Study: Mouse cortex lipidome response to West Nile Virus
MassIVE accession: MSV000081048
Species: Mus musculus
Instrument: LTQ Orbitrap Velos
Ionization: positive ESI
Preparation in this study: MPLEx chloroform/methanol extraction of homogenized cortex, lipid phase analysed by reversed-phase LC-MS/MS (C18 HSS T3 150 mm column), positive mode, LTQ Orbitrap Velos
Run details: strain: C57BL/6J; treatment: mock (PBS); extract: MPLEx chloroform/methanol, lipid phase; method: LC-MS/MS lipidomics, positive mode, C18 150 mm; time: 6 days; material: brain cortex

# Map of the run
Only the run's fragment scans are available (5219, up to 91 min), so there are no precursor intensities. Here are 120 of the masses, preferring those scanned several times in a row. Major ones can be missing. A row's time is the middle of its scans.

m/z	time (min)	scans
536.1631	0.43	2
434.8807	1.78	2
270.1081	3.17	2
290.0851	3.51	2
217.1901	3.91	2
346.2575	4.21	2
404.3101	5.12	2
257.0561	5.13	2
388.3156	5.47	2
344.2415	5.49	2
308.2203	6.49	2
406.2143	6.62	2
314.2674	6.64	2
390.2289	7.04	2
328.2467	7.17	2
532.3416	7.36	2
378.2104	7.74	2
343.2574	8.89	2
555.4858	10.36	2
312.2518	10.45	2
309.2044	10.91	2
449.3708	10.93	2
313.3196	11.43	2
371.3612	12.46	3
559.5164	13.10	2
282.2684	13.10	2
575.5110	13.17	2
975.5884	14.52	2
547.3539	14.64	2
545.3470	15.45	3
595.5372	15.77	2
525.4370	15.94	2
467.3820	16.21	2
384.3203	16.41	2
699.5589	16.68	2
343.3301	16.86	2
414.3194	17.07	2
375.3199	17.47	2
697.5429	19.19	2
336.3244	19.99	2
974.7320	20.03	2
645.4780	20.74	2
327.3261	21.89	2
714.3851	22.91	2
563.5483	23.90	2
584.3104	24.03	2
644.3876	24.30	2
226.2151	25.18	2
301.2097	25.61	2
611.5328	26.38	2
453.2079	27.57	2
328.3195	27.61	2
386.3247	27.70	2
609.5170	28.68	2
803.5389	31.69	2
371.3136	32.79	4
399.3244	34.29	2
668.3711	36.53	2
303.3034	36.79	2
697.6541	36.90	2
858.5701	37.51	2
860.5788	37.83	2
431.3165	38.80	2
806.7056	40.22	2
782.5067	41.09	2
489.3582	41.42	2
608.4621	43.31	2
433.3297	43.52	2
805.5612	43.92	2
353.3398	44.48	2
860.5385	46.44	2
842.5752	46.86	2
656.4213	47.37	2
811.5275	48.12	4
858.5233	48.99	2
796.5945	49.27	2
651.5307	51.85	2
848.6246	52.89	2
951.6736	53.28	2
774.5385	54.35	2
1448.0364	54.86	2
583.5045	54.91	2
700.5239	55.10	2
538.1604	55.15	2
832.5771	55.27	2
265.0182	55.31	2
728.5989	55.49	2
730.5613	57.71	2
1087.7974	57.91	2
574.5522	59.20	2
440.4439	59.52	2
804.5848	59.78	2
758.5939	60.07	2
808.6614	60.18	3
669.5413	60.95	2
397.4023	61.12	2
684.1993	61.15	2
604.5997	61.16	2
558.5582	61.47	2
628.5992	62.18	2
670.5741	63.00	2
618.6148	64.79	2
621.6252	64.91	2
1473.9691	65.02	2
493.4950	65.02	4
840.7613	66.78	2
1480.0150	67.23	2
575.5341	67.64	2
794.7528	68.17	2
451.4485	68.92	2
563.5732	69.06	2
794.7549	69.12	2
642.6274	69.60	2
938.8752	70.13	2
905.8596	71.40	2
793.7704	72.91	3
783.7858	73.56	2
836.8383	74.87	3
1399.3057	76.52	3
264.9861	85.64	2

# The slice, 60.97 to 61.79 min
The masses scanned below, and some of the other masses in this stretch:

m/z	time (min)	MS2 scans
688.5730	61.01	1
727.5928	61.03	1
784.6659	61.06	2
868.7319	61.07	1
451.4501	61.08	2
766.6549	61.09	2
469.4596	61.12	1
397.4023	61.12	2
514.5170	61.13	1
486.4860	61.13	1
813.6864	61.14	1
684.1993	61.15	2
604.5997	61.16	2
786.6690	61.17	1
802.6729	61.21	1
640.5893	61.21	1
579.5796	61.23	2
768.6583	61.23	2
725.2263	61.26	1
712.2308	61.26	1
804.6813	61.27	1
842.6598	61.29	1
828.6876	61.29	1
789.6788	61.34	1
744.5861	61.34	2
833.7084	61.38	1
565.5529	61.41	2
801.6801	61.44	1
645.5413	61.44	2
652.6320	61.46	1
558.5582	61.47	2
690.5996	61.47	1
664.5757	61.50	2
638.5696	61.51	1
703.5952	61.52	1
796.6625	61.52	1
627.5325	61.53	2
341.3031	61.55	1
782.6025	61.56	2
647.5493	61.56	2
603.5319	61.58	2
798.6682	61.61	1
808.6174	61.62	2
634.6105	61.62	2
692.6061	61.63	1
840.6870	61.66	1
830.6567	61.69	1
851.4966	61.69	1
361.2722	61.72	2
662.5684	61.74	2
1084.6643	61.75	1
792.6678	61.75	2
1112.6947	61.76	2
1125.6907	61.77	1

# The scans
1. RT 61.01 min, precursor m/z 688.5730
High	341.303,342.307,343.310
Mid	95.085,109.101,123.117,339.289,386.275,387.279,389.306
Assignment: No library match. Formula: undetermined. Small ions: 123.117 C9H15+, 109.101 C8H13+, 95.085 C7H11+.

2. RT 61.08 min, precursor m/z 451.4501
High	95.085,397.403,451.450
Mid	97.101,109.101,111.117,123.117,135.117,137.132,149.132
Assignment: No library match. Tentative formulas, best first: C30H59O2+, score 0.60. If C30H59O2+: assigned ions: 397.403 C26H53O2+, 149.132 C11H17+, 137.132 C10H17+, 135.117 C10H15+, 123.117 C9H15+, 111.117 C8H15+, 109.101 C8H13+, 97.101 C7H13+, 95.085 C7H11+.

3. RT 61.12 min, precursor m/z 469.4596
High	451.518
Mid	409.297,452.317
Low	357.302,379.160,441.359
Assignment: Best ion formula, uncertain: C30H61O3+. A better scan would help confirm this. Some main peaks are unassigned, so the spectrum may be mixed.

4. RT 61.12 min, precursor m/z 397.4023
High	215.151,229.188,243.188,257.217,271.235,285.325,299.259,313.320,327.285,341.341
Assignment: Best ion formula, uncertain: C26H53O2+. Some main peaks are unassigned, so the spectrum may be mixed.

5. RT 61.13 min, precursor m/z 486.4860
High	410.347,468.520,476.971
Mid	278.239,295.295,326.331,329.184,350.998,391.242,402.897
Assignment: Best ion formula, uncertain: C30H64NO3+. A better scan would help confirm this.

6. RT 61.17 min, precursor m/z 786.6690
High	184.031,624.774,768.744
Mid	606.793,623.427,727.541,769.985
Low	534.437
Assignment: Best ion formula, uncertain: C46H90NO8+. What was isolated is the M+2 isotope of that ion.

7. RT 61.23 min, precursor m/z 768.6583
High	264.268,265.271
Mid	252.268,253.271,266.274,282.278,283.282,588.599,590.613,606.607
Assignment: Best ion formula, uncertain: C46H88NO7+. What was isolated is the M+2 isotope of that ion.

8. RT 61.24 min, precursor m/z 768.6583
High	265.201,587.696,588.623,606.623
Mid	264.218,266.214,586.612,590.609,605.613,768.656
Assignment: Best ion formula, uncertain: C46H88NO7+. What was isolated is the M+2 isotope of that ion.

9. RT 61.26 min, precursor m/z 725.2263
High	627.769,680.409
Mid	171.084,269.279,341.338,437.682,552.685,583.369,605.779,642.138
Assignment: Best ion formula, uncertain: C33H41O18+. A better scan would help confirm this. Some main peaks are unassigned, so the spectrum may be mixed.

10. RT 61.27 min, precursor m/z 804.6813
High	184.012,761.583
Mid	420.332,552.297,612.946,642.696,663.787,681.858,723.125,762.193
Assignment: Best ion formula, uncertain: C46H95NO7P+. A better scan would help confirm this.

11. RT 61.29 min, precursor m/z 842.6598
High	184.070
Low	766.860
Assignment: Composition C48H93NO8P+; not identified further.

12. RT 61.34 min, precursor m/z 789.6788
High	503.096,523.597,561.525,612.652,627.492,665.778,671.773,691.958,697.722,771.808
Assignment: Best ion formula, uncertain: C45H94N2O6P+. A better scan would help confirm this.

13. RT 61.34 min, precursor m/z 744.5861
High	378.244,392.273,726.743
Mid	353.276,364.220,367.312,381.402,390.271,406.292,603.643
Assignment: Best ion formula, uncertain: C42H83NO7P+. A better scan would help confirm this.

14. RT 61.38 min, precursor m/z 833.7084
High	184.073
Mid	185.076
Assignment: Ion C47H98N2O7P+, likely [M+H]+ of C47H97N2O7P; structure open. (p = 0.89).
Peak assignments:
- m/z 184.073 C5H15NO4P+

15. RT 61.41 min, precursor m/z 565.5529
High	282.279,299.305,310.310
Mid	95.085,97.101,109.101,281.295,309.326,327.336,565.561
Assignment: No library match. Formula: undetermined. Small ions: 109.101 C8H13+, 97.101 C7H13+, 95.085 C7H11+.

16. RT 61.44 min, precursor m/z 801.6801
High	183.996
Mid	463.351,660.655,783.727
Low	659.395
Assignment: Best ion formula, uncertain: C46H94N2O6P+. A better scan would help confirm this.

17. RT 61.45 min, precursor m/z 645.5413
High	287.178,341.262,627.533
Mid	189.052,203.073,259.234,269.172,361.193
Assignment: Best ion formula, uncertain: C41H73O5+. A better scan would help confirm this. (p = 0.75).
Peak assignments:
- m/z 627.533 C41H71O4+ (loss of H2O)
- m/z 287.178 C22H23+

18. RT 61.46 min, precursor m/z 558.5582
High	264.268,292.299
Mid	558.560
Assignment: Ion C38H72NO+, likely [M+H-2H2O]+ of C38H75NO3; structure open. (p = 0.79).
Peak assignments:
- m/z 558.560 C38H72NO+ (precursor)
- m/z 292.299 C20H38N+
- m/z 264.268 C18H34N+

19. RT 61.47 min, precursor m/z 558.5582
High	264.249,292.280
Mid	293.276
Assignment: Composition C38H72NO+; not identified further. A better scan would help confirm this.

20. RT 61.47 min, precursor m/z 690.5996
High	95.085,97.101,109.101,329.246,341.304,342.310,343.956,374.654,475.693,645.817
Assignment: Best ion formula, uncertain: C43H80NO5+.

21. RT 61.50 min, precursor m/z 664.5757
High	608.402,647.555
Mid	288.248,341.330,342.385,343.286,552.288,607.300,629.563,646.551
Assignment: Best ion formula, uncertain: C41H76NO5+. What was isolated is the M+2 isotope of that ion.

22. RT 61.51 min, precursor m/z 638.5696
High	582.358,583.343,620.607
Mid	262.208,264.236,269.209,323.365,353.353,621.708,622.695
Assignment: Best ion formula, uncertain: C39H76NO5+. A better scan would help confirm this. Some main peaks are unassigned, so the spectrum may be mixed.

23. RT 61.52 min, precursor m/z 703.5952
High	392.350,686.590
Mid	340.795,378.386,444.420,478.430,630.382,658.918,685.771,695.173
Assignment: Best ion formula, uncertain: C43H79N2O5+. This ion alone may not settle the call.

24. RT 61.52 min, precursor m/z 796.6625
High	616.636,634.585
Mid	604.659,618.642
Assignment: Probably HexCer 41:2;O2, C47H89NO8, as [M+H]+. A better scan would help confirm this. (p = 0.82).
Peak assignments:
- m/z 616.636 C42H82NO+ (loss of C5H8O7)

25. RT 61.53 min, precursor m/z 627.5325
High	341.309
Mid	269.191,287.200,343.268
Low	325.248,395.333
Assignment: Composition C41H71O4+; not identified further. A better scan would help confirm this. Some main peaks are unassigned, so the spectrum may be mixed.

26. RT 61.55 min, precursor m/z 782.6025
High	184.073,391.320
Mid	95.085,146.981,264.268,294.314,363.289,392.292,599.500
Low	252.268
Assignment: Best ion formula, uncertain: C45H85NO7P+. (p = 0.77).
Peak assignments:
- m/z 599.500 C39H67O4+
- m/z 392.292 C20H43NO4P+
- m/z 391.320 C25H43O3+
- m/z 363.289 C23H39O3+
- m/z 294.314 C20H40N+
- m/z 264.268 C18H34N+
- m/z 252.268 C17H34N+
- m/z 184.073 C5H15NO4P+
- m/z 95.085 C7H11+

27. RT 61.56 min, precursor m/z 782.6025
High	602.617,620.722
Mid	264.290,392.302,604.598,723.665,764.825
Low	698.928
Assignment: Best ion formula, uncertain: C45H85NO7P+. A better scan would help confirm this.

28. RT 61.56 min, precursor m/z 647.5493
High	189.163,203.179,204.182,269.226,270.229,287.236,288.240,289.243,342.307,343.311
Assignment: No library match. Formula: undetermined.

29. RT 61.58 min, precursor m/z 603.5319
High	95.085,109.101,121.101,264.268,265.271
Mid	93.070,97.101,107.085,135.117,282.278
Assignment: Best ion formula, uncertain: C39H71O4+. A better scan would help confirm this. (p = 0.75).
Peak assignments:
- m/z 135.117 C10H15+
- m/z 121.101 C9H13+
- m/z 109.101 C8H13+
- m/z 107.085 C8H11+
- m/z 97.101 C7H13+
- m/z 95.085 C7H11+
- m/z 93.070 C7H9+

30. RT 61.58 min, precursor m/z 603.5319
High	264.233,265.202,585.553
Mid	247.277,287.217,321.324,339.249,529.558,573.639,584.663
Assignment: Best ion formula, uncertain: C39H71O4+.

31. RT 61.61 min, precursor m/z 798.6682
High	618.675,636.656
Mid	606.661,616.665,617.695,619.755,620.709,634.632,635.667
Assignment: Best ion formula, uncertain: C47H90NO8+. What was isolated is the M+2 isotope of that ion.

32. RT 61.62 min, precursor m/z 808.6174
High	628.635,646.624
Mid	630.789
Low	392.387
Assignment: Best ion formula, uncertain: C47H87NO7P+. A better scan would help confirm this. (p = 0.70).
Peak assignments:
- m/z 628.635 C43H82NO+ (loss of C4H5O6P)
- m/z 392.387 C26H50NO+

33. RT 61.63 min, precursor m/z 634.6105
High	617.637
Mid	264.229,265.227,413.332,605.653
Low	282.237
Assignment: Composition C41H80NO3+; not identified further. A better scan would help confirm this. Some main peaks are unassigned, so the spectrum may be mixed.

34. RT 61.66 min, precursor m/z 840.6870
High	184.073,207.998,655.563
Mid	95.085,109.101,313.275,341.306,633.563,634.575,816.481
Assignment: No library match. Formula: undetermined. Small ions: 109.101 C8H13+, 95.085 C7H11+.

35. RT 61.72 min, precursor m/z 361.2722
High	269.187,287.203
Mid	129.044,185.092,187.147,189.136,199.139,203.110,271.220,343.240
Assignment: Composition C23H37O3+; not identified further. Some main peaks are unassigned, so the spectrum may be mixed.

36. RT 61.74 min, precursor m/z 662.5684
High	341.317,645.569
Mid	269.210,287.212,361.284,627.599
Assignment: Composition C41H76NO5+; not identified further. A better scan would help confirm this. Some main peaks are unassigned, so the spectrum may be mixed.

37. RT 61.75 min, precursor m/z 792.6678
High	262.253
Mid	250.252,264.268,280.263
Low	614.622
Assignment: Tentatively the lipid HexCer 42:2;O2 (C48H91NO8, [M+H-H2O]+). (p = 0.61).
Peak assignments:
- m/z 614.622 C42H80NO+ (loss of C6H10O6)
- m/z 280.263 C18H34NO+
- m/z 264.268 C18H34N+
- m/z 262.253 C18H32N+
- m/z 250.252 C17H32N+

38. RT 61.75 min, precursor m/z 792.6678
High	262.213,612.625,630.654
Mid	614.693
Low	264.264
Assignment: Probably HexCer 42:2;O2, C48H91NO8, as [M+H-H2O]+. (p = 0.71).
Peak assignments:
- m/z 630.654 C43H84NO+ (loss of C5H6O6)
- m/z 612.625 C39H82NO3+ (loss of C9H8O4)

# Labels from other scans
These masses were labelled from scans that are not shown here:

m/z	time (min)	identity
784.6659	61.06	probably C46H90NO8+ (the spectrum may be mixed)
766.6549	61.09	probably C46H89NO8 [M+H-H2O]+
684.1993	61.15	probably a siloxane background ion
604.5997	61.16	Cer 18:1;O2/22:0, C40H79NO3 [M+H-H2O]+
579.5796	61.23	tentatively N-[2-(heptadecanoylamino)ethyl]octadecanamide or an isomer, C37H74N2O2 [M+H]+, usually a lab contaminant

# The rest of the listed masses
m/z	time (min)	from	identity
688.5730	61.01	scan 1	unassigned
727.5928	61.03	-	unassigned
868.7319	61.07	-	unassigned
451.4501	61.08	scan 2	unassigned
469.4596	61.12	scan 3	tentatively C30H61O3+ (the spectrum may be mixed)
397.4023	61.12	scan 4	tentatively C26H53O2+ (the spectrum may be mixed)
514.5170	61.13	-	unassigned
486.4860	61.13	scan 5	tentatively C30H64NO3+
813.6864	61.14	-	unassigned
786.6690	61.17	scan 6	perhaps an isotope peak of C46H90NO8+
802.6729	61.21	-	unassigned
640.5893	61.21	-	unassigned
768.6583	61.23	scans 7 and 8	perhaps an isotope peak of C46H88NO7+
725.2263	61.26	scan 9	tentatively C33H41O18+ (the spectrum may be mixed)
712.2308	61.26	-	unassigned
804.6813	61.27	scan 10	tentatively C46H95NO7P+
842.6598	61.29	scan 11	probably C48H93NO8P+
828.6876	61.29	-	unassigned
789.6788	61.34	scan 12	tentatively C45H94N2O6P+
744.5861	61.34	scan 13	tentatively C42H83NO7P+
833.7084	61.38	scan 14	probably C47H97N2O7P [M+H]+
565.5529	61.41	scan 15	unassigned
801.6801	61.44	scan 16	tentatively C46H94N2O6P+
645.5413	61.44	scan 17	tentatively C41H73O5+
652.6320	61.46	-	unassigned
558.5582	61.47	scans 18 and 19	probably C38H75NO3 [M+H-2H2O]+
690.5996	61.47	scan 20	tentatively C43H80NO5+
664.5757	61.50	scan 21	perhaps an isotope peak of C41H76NO5+
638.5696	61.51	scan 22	tentatively C39H76NO5+ (the spectrum may be mixed)
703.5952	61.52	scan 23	tentatively C43H79N2O5+
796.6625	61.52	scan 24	likely HexCer 41:2;O2, C47H89NO8 [M+H]+
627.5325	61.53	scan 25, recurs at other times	probably C41H71O4+ (the spectrum may be mixed) (perhaps background, or a peak's tail)
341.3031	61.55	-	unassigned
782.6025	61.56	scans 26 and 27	tentatively C45H85NO7P+
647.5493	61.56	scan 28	unassigned
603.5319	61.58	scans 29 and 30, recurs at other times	tentatively C39H71O4+ (perhaps background, or a peak's tail)
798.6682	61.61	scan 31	perhaps an isotope peak of C47H90NO8+
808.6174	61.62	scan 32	tentatively C47H87NO7P+
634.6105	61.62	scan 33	probably C41H80NO3+ (the spectrum may be mixed)
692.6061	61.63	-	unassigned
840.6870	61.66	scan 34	unassigned
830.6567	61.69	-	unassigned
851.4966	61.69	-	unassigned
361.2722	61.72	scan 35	probably C23H37O3+ (the spectrum may be mixed)
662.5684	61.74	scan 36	probably C41H76NO5+ (the spectrum may be mixed)
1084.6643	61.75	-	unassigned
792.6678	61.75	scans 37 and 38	likely HexCer 42:2;O2, C48H91NO8 [M+H-H2O]+
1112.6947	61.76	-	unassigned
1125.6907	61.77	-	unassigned